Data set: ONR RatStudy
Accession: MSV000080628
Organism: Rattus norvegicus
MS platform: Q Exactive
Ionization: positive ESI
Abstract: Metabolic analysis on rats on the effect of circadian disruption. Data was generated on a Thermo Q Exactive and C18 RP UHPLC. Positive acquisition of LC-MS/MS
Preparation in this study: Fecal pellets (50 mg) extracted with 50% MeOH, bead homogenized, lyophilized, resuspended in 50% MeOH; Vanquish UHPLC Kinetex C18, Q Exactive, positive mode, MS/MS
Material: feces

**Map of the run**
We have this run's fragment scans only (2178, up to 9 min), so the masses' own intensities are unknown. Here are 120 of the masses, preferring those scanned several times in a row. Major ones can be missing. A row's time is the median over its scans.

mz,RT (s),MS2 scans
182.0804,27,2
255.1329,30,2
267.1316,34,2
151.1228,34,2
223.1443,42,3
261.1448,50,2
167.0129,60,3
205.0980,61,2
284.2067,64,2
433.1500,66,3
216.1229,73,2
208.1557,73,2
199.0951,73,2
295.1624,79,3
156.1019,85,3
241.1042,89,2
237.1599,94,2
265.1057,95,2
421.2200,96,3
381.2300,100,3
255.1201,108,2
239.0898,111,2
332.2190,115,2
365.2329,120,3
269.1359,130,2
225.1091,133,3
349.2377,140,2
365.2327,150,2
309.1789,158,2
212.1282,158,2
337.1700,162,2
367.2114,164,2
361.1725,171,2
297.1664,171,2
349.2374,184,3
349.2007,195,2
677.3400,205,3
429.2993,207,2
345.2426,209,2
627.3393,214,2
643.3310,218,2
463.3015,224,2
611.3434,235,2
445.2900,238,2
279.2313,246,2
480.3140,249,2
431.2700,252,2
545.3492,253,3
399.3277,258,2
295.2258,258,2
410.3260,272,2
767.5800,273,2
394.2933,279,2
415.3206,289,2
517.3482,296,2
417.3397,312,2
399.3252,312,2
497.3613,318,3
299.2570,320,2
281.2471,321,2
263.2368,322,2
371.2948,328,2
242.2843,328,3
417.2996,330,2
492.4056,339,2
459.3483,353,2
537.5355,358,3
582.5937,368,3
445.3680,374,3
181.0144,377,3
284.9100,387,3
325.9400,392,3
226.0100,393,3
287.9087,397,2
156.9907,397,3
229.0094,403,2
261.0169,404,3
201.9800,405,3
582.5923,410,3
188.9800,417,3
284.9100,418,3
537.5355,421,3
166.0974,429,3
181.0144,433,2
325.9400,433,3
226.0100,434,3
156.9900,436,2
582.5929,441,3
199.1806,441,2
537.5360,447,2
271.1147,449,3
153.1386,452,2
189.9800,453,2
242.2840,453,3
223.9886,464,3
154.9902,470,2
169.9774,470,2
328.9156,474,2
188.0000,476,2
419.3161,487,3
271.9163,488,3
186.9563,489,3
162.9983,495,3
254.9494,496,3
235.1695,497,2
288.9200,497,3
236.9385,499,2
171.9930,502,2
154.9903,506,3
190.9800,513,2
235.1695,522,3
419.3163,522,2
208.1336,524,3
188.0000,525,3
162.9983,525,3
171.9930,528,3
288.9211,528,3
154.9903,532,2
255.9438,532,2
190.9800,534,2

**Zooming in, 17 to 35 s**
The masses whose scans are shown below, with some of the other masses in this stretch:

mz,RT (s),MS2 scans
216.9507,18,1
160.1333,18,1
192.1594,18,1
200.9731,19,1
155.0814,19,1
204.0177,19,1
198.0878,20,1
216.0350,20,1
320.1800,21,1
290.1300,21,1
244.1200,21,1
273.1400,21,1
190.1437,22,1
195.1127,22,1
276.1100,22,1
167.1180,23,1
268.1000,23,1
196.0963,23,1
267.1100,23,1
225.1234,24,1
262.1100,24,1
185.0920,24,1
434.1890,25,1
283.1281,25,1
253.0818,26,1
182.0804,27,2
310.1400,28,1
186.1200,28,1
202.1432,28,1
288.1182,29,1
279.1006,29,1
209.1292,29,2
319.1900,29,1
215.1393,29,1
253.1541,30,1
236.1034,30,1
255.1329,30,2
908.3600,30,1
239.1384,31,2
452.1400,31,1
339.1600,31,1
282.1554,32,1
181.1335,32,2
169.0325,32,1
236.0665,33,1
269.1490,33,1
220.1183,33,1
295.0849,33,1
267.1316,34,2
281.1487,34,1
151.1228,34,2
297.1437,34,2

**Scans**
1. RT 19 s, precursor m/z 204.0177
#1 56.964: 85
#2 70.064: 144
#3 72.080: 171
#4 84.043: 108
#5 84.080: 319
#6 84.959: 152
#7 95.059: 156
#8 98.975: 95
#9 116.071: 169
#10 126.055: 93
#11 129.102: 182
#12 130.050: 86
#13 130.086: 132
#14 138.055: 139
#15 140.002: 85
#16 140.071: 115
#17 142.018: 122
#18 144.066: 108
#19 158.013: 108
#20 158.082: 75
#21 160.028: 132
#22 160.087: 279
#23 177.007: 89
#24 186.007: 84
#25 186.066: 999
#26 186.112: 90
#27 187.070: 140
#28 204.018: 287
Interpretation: Mass differences fit CO2 to 160.028, CH2O2 to 158.013.

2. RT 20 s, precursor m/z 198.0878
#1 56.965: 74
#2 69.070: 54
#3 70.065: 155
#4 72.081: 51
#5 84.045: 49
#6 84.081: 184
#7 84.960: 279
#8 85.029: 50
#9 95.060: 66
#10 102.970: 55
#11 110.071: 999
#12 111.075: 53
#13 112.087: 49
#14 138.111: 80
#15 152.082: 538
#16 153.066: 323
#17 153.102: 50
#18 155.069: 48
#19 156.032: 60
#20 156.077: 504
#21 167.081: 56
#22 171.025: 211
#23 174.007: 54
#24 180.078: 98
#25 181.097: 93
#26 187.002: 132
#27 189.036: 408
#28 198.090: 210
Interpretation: Tentatively N-Acetylhistidine, CC(=O)NC(Cc1cnc[nH]1)C(=O)O (C8H11N3O3, [M+H]+). (p = 0.53). Class: Carboxylic acids and derivatives.
Possible structures for C8H11N3O3 [M+H]+ (probability):
- N-Acetylhistidine, CC(=O)NC(Cc1cnc[nH]1)C(=O)O, p=0.53
- not listed, p=0.47
Peak assignments:
- 69.070: C5H9+ loss of C3H3N3O3
- 70.065: C4H8N+ loss of C4H4N2O3
- 72.081: C4H10N+ loss of C4H2N2O3
- 84.045: C4H6NO+ loss of C4H6N2O2
- 84.081: C5H10N+ loss of C3H2N2O3
- 85.029: C4H5O2+ loss of C4H7N3O
- 95.060: C5H7N2+ loss of C3H5NO3
- 110.071: C5H8N3+ loss of C3H4O3
- 112.087: C5H10N3+ loss of C3H2O3
- 152.082: C7H10N3O+ loss of CH2O2
- 153.066: C7H9N2O2+ loss of CH3NO
- 156.077: C6H10N3O2+ loss of C2H2O

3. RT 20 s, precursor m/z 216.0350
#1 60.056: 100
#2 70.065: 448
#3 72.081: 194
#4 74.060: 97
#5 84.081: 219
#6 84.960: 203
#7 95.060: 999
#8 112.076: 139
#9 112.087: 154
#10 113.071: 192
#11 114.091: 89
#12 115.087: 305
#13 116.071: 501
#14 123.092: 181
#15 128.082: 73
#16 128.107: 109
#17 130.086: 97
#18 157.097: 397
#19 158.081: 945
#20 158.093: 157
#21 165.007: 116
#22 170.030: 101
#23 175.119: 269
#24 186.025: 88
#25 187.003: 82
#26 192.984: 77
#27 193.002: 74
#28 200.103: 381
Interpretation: Mass differences fit CH2O2 to 170.030.

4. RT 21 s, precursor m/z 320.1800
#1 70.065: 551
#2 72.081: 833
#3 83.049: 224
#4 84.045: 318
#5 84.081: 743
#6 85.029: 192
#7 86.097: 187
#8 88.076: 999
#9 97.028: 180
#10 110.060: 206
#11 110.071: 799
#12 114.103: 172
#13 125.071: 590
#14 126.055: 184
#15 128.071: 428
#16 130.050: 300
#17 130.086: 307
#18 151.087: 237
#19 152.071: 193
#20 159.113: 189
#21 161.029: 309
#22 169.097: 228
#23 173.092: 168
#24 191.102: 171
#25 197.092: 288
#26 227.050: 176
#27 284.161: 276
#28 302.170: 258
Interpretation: Best ion formula, uncertain: C13H26N3O6+. This scan alone may not settle the call. (p = 0.53).
Peak assignments:
- 70.065: C4H8N+
- 72.081: C4H10N+
- 83.049: C5H7O+
- 84.045: C4H6NO+
- 84.081: C5H10N+
- 85.029: C4H5O2+
- 86.097: C5H12N+
- 88.076: C4H10NO+
- 97.028: C5H5O2+
- 110.060: C6H8NO+
- 110.071: C5H8N3+
- 114.103: C5H12N3+
- 125.071: C6H9N2O+ loss of C7H17NO5
- 126.055: C6H8NO2+ loss of C7H18N2O4
- 128.071: C6H10NO2+ loss of C7H16N2O4
- 130.050: C5H8NO3+ loss of C8H18N2O3
- 130.086: C6H12NO2+ loss of C7H14N2O4
- 151.087: C8H11N2O+
- 152.071: C8H10NO2+
- 159.113: C7H15N2O2+ loss of C6H11NO4
- 169.097: C8H13N2O2+ loss of C5H13NO4
- 173.092: C7H13N2O3+ loss of C6H13NO3
- 191.102: C7H15N2O4+ loss of C6H11NO2
- 284.161: C13H22N3O4+ loss of 2 H2O
- 302.170: C13H24N3O5+ loss of H2O

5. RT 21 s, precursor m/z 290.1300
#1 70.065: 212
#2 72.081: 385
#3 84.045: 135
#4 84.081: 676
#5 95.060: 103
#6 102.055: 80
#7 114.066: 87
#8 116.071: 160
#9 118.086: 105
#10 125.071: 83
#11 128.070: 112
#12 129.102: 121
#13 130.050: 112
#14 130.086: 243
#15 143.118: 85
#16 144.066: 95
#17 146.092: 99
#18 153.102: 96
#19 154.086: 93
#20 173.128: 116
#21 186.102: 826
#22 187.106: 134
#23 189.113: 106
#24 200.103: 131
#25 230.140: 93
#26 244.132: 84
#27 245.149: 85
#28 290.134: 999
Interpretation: Low-mass fragments fit 95.060 C5H7N2+, 84.081 C5H10N+, 84.045 C4H6NO+, 72.081 C4H10N+, 70.065 C4H8N+. Commonly read as 84.081 (lysine or pipecolate immonium), 84.045 (glutamate or glutamine fragment), 70.065 (proline immonium), though other structures fit.

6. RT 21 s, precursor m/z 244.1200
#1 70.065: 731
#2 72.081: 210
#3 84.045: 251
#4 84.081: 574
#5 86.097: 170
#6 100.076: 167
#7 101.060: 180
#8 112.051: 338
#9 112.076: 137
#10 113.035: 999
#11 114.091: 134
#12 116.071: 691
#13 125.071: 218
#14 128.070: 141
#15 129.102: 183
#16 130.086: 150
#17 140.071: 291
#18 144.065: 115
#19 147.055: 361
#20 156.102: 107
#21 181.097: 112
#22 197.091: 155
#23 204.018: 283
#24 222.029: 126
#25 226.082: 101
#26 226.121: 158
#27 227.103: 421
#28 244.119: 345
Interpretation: Low-mass fragments fit 86.097 C5H12N+, 84.081 C5H10N+, 84.045 C4H6NO+, 72.081 C4H10N+, 70.065 C4H8N+. Commonly read as 86.097 (leucine or isoleucine immonium), 84.081 (lysine or pipecolate immonium), 84.045 (glutamate or glutamine fragment), though other structures fit.

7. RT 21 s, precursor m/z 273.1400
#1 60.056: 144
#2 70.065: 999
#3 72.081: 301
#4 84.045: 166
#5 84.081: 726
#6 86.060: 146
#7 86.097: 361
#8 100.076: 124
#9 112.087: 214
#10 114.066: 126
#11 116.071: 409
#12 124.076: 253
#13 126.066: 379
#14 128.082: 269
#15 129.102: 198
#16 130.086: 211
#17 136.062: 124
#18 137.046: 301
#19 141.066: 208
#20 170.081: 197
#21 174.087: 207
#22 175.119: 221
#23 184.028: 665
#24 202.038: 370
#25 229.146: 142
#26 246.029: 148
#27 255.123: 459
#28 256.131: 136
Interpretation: Low-mass fragments fit 86.097 C5H12N+, 86.060 C4H8NO+, 84.081 C5H10N+, 84.045 C4H6NO+, 72.081 C4H10N+, 70.065 C4H8N+. Commonly read as 86.097 (leucine or isoleucine immonium), 84.081 (lysine or pipecolate immonium), 84.045 (glutamate or glutamine fragment), though other structures fit.

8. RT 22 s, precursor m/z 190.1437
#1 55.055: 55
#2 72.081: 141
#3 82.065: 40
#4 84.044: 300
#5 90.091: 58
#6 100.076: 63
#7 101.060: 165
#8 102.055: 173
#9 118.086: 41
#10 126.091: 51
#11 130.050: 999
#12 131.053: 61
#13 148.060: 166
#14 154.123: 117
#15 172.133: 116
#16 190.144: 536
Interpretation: Likely formula C9H19NO3 ([M+H]+, ion C9H20NO3+).

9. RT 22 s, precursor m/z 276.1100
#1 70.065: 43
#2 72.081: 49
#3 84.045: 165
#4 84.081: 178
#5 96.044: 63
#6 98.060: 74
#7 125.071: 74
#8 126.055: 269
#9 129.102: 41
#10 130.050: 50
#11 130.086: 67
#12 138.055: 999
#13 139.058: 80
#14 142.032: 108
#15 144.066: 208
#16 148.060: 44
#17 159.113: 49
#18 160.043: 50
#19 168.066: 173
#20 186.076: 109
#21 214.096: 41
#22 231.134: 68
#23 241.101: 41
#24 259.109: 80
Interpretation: Likely N-Acetylmuramic Acid, CC(=O)NC1C(O)OC(CO)C(O)C1OC(C)C(=O)O (C11H19NO8, [M+H-H2O]+). (p = 0.73). Class: Organooxygen compounds.
Possible structures (probability):
- N-Acetylmuramic Acid, CC(=O)NC1C(O)OC(CO)C(O)C1OC(C)C(=O)O as [M+H-H2O]+, p=0.73
- CC(O)=NC1C2OCC(O2)C(O)C1OC(C)C(=O)O as [M+H]+, p=0.13
- not listed, p=0.14
Peak assignments:
- 70.065: C4H8N+
- 72.081: C4H10N+
- 84.045: C4H6NO+ loss of C7H12O6
- 84.081: C5H10N+ loss of C6H8O7
- 96.044: C5H6NO+ loss of C6H12O6
- 98.060: C5H8NO+ loss of C6H10O6
- 126.055: C6H8NO2+ loss of C5H10O5
- 130.050: C5H8NO3+ loss of C6H10O4
- 130.086: C6H12NO2+ loss of C5H6O5
- 138.055: C7H8NO2+ loss of C4H10O5
- 144.066: C6H10NO3+ loss of C5H8O4
- 148.060: C5H10NO4+ loss of C6H8O3
- 168.066: C8H10NO3+ loss of C3H8O4
- 186.076: C8H12NO4+ loss of C3H6O3

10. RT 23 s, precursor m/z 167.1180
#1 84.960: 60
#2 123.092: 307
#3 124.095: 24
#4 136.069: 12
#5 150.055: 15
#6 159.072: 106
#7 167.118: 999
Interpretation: Best ion formula, uncertain: C9H15N2O+. (p = 0.82).
Peak assignments:
- 123.092: C7H11N2+ loss of C2H4O
- 167.118: C9H15N2O+ precursor

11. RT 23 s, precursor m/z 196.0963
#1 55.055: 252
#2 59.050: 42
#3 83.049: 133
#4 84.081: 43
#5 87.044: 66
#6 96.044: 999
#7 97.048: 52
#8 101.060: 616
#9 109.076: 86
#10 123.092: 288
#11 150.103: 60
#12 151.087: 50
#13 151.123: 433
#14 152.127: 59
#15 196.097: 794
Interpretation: Likely formula C10H13NO3 ([M+H]+, ion C10H14NO3+). (p = 0.75).
Possible structures for C10H13NO3 [M+H]+ (probability):
- 5-(4-oxo-1-pyridinyl)pentanoic acid, O=C(O)CCCCn1ccc(=O)cc1, p=0.10
- not listed, p=0.90
Peak assignments:
- 55.055: C4H7+ loss of C6H7NO3
- 59.050: C3H7O+ loss of C7H7NO2
- 83.049: C5H7O+ loss of C5H7NO2
- 84.081: C5H10N+ loss of C5H4O3
- 87.044: C4H7O2+ loss of C6H7NO
- 96.044: C5H6NO+ loss of C5H8O2
- 101.060: C5H9O2+ loss of C5H5NO
- 196.097: C10H14NO3+ precursor

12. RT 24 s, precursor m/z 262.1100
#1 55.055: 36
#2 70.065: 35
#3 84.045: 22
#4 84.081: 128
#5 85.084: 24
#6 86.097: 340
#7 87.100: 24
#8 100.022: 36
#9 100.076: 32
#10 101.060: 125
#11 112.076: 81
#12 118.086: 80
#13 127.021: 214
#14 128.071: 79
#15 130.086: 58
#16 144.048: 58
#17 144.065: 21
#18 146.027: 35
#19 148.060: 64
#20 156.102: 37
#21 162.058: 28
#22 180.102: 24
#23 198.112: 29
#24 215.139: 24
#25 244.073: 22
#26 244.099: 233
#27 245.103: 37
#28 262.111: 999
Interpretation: Best ion formula, uncertain: C11H20NO4S+. This scan alone may not settle the call. (p = 0.72).
Peak assignments:
- 55.055: C4H7+
- 70.065: C4H8N+ loss of C7H12O4S
- 84.045: C4H6NO+ loss of C7H14O3S
- 84.081: C5H10N+ loss of C6H10O4S
- 86.097: C5H12N+ loss of C6H8O4S
- 100.022: C4H6NS+ loss of C7H14O4
- 100.076: C5H10NO+ loss of C6H10O3S
- 101.060: C5H9O2+ loss of C6H11NO2S
- 112.076: C6H10NO+ loss of C5H10O3S
- 118.086: C5H12NO2+ loss of C6H8O2S
- 127.021: C6H7OS+ loss of C5H13NO3
- 128.071: C6H10NO2+ loss of C5H10O2S
- 130.086: C6H12NO2+ loss of C5H8O2S
- 144.048: C6H10NOS+ loss of C5H10O3
- 144.065: C6H10NO3+ loss of C5H10OS
- 146.027: C5H8NO2S+ loss of C6H12O2
- 148.060: C5H10NO4+ loss of C6H10S
- 156.102: C8H14NO2+ loss of C3H6O2S
- 162.058: C6H12NO2S+ loss of C5H8O2
- 180.102: C10H14NO2+
- 198.112: C10H16NO3+ loss of CH4OS
- 244.099: C11H18NO3S+ loss of H2O
- 262.111: C11H20NO4S+ precursor

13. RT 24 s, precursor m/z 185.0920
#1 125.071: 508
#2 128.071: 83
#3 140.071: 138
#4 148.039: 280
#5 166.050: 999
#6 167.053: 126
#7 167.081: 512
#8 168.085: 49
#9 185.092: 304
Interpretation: Composition C8H13N2O3+; not identified further.

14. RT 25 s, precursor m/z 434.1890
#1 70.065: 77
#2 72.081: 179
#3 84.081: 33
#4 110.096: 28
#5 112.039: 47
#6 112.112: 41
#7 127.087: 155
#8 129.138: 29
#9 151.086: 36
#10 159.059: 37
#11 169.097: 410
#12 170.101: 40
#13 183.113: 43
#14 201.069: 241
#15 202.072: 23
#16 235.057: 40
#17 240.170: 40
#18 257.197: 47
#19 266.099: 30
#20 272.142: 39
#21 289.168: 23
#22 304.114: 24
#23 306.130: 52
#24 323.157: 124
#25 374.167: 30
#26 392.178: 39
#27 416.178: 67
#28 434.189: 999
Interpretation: Likely formula C17H31N5O4S2 ([M+H]+, ion C17H32N5O4S2+). (p = 0.87). Class: Carboxylic acids and derivatives.
Peak assignments:
- 70.065: C4H8N+
- 72.081: C4H10N+
- 84.081: C5H10N+
- 110.096: C7H12N+
- 112.039: C5H6NO2+
- 112.112: C7H14N+
- 127.087: C6H11N2O+
- 129.138: C7H17N2+
- 151.086: C8H11N2O+
- 159.059: C6H11N2OS+
- 169.097: C8H13N2O2+
- 183.113: C9H15N2O2+
- 240.170: C12H22N3O2+ loss of C5H10N2O2S2
- 257.197: C12H25N4O2+ loss of C5H7NO2S2
- 266.099: C9H20N3O2S2+ loss of C8H12N2O2
- 272.142: C12H22N3O2S+ loss of C5H10N2O2S
- 289.168: C12H25N4O2S+ loss of C5H7NO2S
- 304.114: C12H22N3O2S2+ loss of C5H10N2O2
- 306.130: C12H24N3O2S2+ loss of C5H8N2O2
- 323.157: C12H27N4O2S2+ loss of C5H5NO2
- 374.167: C15H28N5O2S2+ loss of C2H4O2
- 392.178: C15H30N5O3S2+ loss of C2H2O
- 416.178: C17H30N5O3S2+ loss of H2O
- 434.189: C17H32N5O4S2+ precursor

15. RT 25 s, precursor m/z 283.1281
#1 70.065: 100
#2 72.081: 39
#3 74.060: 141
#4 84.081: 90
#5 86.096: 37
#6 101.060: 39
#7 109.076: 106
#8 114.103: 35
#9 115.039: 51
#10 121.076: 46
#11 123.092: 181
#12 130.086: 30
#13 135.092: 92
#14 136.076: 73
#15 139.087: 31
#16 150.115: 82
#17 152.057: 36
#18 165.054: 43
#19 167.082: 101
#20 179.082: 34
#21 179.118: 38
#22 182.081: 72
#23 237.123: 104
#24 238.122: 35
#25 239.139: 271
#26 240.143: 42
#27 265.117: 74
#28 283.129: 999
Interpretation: Likely formula C13H18N2O5 ([M+H]+, ion C13H19N2O5+). (p = 0.75). Class: Carboxylic acids and derivatives. This scan alone may not settle the call.
Possible structures for C13H18N2O5 [M+H]+ (probability):
- Thr-Tyr, CC(O)C(N)C(=O)NC(Cc1ccc(O)cc1)C(=O)O, p=0.23
- not listed, p=0.77
Peak assignments:
- 70.065: C4H8N+
- 72.081: C4H10N+
- 74.060: C3H8NO+
- 84.081: C5H10N+ loss of C8H9NO5
- 86.096: C5H12N+ loss of C8H7NO5
- 101.060: C5H9O2+ loss of C8H10N2O3
- 109.076: C6H9N2+ loss of C7H10O5
- 115.039: C5H7O3+ loss of C8H12N2O2
- 121.076: C7H9N2+ loss of C6H10O5
- 123.092: C7H11N2+ loss of C6H8O5
- 130.086: C6H12NO2+ loss of C7H7NO3
- 135.092: C8H11N2+ loss of C5H8O5
- 136.076: C8H10NO+ loss of C5H9NO4
- 139.087: C7H11N2O+ loss of C6H8O4
- 150.115: C9H14N2+•
- 165.054: C9H9O3+ loss of C4H10N2O2
- 167.082: C8H11N2O2+ loss of C5H8O3
- 179.082: C9H11N2O2+ loss of C4H8O3
- 179.118: C10H15N2O+ loss of C3H4O4
- 182.081: C9H12NO3+ loss of C4H7NO2
- 237.123: C12H17N2O3+ loss of CH2O2
- 239.139: C12H19N2O3+ loss of CO2
- 265.117: C13H17N2O4+ loss of H2O
- 283.129: C13H19N2O5+ precursor

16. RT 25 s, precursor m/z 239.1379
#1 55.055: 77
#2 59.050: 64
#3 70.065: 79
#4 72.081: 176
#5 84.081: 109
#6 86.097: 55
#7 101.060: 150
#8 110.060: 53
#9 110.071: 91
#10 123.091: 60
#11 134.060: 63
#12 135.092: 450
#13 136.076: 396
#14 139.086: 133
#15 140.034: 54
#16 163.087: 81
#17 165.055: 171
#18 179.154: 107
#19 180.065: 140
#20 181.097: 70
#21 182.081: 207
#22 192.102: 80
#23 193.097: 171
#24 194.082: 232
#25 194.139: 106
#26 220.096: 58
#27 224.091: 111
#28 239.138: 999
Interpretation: Likely NCCCNC(Cc1ccc(O)cc1)C(=O)O (C12H18N2O3, [M+H]+). (p = 0.72).
Possible structures for C12H18N2O3 [M+H]+ (probability):
- NCCCNC(Cc1ccc(O)cc1)C(=O)O, p=0.72
- not listed, p=0.28
Peak assignments:
- 55.055: C4H7+ loss of C8H12N2O3
- 59.050: C3H7O+ loss of C9H12N2O2
- 70.065: C4H8N+ loss of C8H11NO3
- 72.081: C4H10N+ loss of C8H9NO3
- 84.081: C5H10N+ loss of C7H9NO3
- 86.097: C5H12N+ loss of C7H7NO3
- 101.060: C5H9O2+ loss of C7H10N2O
- 110.060: C6H8NO+ loss of C6H11NO2
- 123.091: C7H11N2+ loss of C5H8O3
- 134.060: C8H8NO+ loss of C4H11NO2
- 135.092: C8H11N2+ loss of C4H8O3
- 136.076: C8H10NO+ tyrosine immonium
- 139.086: C7H11N2O+ loss of C5H8O2
- 140.034: C6H6NO3+ loss of C6H13N
- 163.087: C9H11N2O+ loss of C3H8O2
- 165.055: C9H9O3+ loss of C3H10N2
- 180.065: C9H10NO3+ loss of C3H9N
- 181.097: C9H13N2O2+ loss of C3H6O
- 182.081: C9H12NO3+ loss of C3H7N
- 192.102: C11H14NO2+ loss of CH5NO
- 193.097: C10H13N2O2+ loss of C2H6O
- 194.082: C10H12NO3+ loss of C2H7N
- 239.138: C12H19N2O3+ precursor

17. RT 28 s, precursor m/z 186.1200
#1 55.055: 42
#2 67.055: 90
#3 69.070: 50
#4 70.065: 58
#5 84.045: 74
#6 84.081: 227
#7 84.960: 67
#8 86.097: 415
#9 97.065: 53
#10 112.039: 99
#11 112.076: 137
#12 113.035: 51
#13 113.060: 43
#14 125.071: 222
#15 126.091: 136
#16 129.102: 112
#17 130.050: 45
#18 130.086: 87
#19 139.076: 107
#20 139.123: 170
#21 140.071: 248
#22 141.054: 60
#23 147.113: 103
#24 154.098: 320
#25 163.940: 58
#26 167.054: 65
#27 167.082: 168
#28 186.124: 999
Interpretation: Low-mass fragments fit 147.113 C6H15N2O2+, 139.123 C8H15N2+, 86.097 C5H12N+. Commonly read as 86.097 (leucine or isoleucine immonium), though other structures fit.

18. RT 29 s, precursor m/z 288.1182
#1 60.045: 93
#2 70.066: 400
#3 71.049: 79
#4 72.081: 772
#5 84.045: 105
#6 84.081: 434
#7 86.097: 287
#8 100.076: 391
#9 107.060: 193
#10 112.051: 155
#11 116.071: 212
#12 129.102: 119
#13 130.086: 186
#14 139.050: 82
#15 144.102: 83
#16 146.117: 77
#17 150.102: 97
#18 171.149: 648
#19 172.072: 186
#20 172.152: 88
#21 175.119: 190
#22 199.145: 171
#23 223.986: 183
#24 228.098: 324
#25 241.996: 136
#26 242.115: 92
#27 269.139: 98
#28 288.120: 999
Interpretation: Mass differences fit C2H4O2 to 228.098. Low-mass fragments fit 150.102 C8H12N3+, 139.050 C6H7N2O2+, 116.071 C5H10NO2+, 107.060 C6H7N2+, 86.097 C5H12N+, 84.081 C5H10N+, 84.045 C4H6NO+, 72.081 C4H10N+, 70.066 C4H8N+, 60.045 C2H6NO+. Commonly read as 86.097 (leucine or isoleucine immonium), 84.081 (lysine or pipecolate immonium), 70.066 (proline immonium), though other structures fit.

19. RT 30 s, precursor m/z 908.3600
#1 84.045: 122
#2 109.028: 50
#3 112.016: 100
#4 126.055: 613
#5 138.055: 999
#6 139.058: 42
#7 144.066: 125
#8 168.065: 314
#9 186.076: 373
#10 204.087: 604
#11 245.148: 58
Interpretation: Low-mass fragments fit 144.066 C6H10NO3+, 84.045 C4H6NO+.

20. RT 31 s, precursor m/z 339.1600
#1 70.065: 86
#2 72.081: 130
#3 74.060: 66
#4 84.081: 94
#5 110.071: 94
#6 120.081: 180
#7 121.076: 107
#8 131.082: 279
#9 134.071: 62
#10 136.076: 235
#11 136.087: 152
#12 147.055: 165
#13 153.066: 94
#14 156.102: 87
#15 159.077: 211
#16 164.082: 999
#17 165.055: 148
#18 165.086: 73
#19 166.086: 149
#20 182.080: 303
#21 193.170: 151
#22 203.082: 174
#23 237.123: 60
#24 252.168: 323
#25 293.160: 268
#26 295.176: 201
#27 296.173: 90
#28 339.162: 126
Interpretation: Low-mass fragments fit 134.071 C7H8N3+, 121.076 C7H9N2+, 120.081 C8H10N+, 84.081 C5H10N+, 74.060 C3H8NO+, 72.081 C4H10N+, 70.065 C4H8N+. Commonly read as 120.081 (phenylalanine immonium), though other structures fit.

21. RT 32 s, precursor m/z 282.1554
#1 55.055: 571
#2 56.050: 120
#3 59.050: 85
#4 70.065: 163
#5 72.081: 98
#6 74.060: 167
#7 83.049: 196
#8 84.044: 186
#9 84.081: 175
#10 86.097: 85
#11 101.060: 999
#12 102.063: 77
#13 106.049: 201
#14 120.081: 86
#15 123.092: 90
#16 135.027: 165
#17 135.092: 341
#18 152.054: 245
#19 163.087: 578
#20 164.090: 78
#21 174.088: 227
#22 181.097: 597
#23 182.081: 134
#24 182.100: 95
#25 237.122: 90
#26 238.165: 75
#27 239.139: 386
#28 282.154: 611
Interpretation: Tentative formulas, best first: C12H20N5O3+, score 0.17. Low-mass fragments fit 135.092 C8H11N2+, 123.092 C7H11N2+, 86.097 C5H12N+, 84.081 C5H10N+, 74.060 C3H8NO+, 72.081 C4H10N+, 70.065 C4H8N+, 59.050 C3H7O+, 56.050 C3H6N+, 55.055 C4H7+. Commonly read as 84.081 (lysine or pipecolate immonium), 70.065 (proline immonium), though other structures fit.

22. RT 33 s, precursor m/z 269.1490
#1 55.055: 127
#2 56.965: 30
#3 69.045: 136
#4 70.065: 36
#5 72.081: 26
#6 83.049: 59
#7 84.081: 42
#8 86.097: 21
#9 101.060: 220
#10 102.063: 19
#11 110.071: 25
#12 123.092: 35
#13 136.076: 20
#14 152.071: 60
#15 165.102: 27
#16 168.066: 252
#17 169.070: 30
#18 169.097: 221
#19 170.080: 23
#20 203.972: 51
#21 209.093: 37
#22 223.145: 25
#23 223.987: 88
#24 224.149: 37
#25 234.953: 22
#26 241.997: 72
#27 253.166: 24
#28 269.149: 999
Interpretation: Best ion formula, uncertain: C13H21N2O4+. (p = 0.54).
Peak assignments:
- 55.055: C4H7+
- 69.045: C3H5N2+
- 70.065: C4H8N+ loss of C9H13NO4
- 72.081: C4H10N+ loss of C9H11NO4
- 83.049: C5H7O+ loss of C8H14N2O3
- 84.081: C5H10N+ loss of C8H11NO4
- 86.097: C5H12N+ loss of C8H9NO4
- 101.060: C5H9O2+ loss of C8H12N2O2
- 123.092: C7H11N2+ loss of C6H10O4
- 136.076: C8H10NO+ loss of C5H11NO3
- 152.071: C8H10NO2+ loss of C5H11NO2
- 165.102: C9H13N2O+ loss of C4H8O3
- 168.066: C8H10NO3+ loss of C5H11NO
- 169.097: C8H13N2O2+ loss of C5H8O2
- 209.093: C10H13N2O3+ loss of C3H8O
- 223.145: C12H19N2O2+ loss of CH2O2
- 269.149: C13H21N2O4+ precursor

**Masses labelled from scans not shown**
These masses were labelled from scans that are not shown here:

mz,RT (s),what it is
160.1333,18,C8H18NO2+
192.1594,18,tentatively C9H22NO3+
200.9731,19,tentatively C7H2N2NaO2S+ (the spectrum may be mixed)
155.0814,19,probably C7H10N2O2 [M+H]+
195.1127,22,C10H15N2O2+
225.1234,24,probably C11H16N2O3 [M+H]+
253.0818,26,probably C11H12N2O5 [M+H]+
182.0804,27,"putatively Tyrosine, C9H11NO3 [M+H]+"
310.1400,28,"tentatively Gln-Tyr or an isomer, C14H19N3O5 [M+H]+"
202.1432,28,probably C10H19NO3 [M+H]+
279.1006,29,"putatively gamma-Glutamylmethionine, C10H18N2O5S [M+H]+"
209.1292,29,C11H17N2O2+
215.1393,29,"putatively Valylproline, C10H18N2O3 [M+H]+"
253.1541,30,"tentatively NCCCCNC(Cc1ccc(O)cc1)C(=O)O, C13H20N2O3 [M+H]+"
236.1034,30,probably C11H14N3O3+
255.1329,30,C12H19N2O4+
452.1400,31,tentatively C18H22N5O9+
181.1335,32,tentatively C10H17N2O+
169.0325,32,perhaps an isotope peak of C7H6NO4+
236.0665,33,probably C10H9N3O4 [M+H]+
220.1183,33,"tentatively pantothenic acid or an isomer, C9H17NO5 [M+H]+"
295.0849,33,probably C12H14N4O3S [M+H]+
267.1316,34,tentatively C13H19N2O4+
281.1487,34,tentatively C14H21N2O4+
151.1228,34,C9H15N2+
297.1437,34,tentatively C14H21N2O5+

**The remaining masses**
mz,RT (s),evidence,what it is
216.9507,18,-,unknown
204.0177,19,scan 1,unknown
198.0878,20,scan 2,"tentatively N-Acetylhistidine, C8H11N3O3 [M+H]+"
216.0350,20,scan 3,unknown
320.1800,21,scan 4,tentatively C13H26N3O6+
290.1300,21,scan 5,unknown
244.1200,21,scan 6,unknown
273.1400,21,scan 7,unknown
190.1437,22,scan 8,probably C9H19NO3 [M+H]+
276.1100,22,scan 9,"likely N-Acetylmuramic Acid, C11H19NO8 [M+H-H2O]+"
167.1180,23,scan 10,tentatively C9H15N2O+
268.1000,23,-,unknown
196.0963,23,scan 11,probably C10H13NO3 [M+H]+
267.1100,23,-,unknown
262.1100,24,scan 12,tentatively C11H20NO4S+
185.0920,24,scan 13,probably C8H13N2O3+
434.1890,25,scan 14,probably C17H31N5O4S2 [M+H]+
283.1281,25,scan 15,probably C13H18N2O5 [M+H]+
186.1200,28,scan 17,unknown
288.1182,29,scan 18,unknown
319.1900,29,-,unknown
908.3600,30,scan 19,unknown
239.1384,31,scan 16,"likely NCCCNC(Cc1ccc(O)cc1)C(=O)O, C12H18N2O3 [M+H]+"
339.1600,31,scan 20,unknown
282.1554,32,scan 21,unknown
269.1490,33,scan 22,tentatively C13H21N2O4+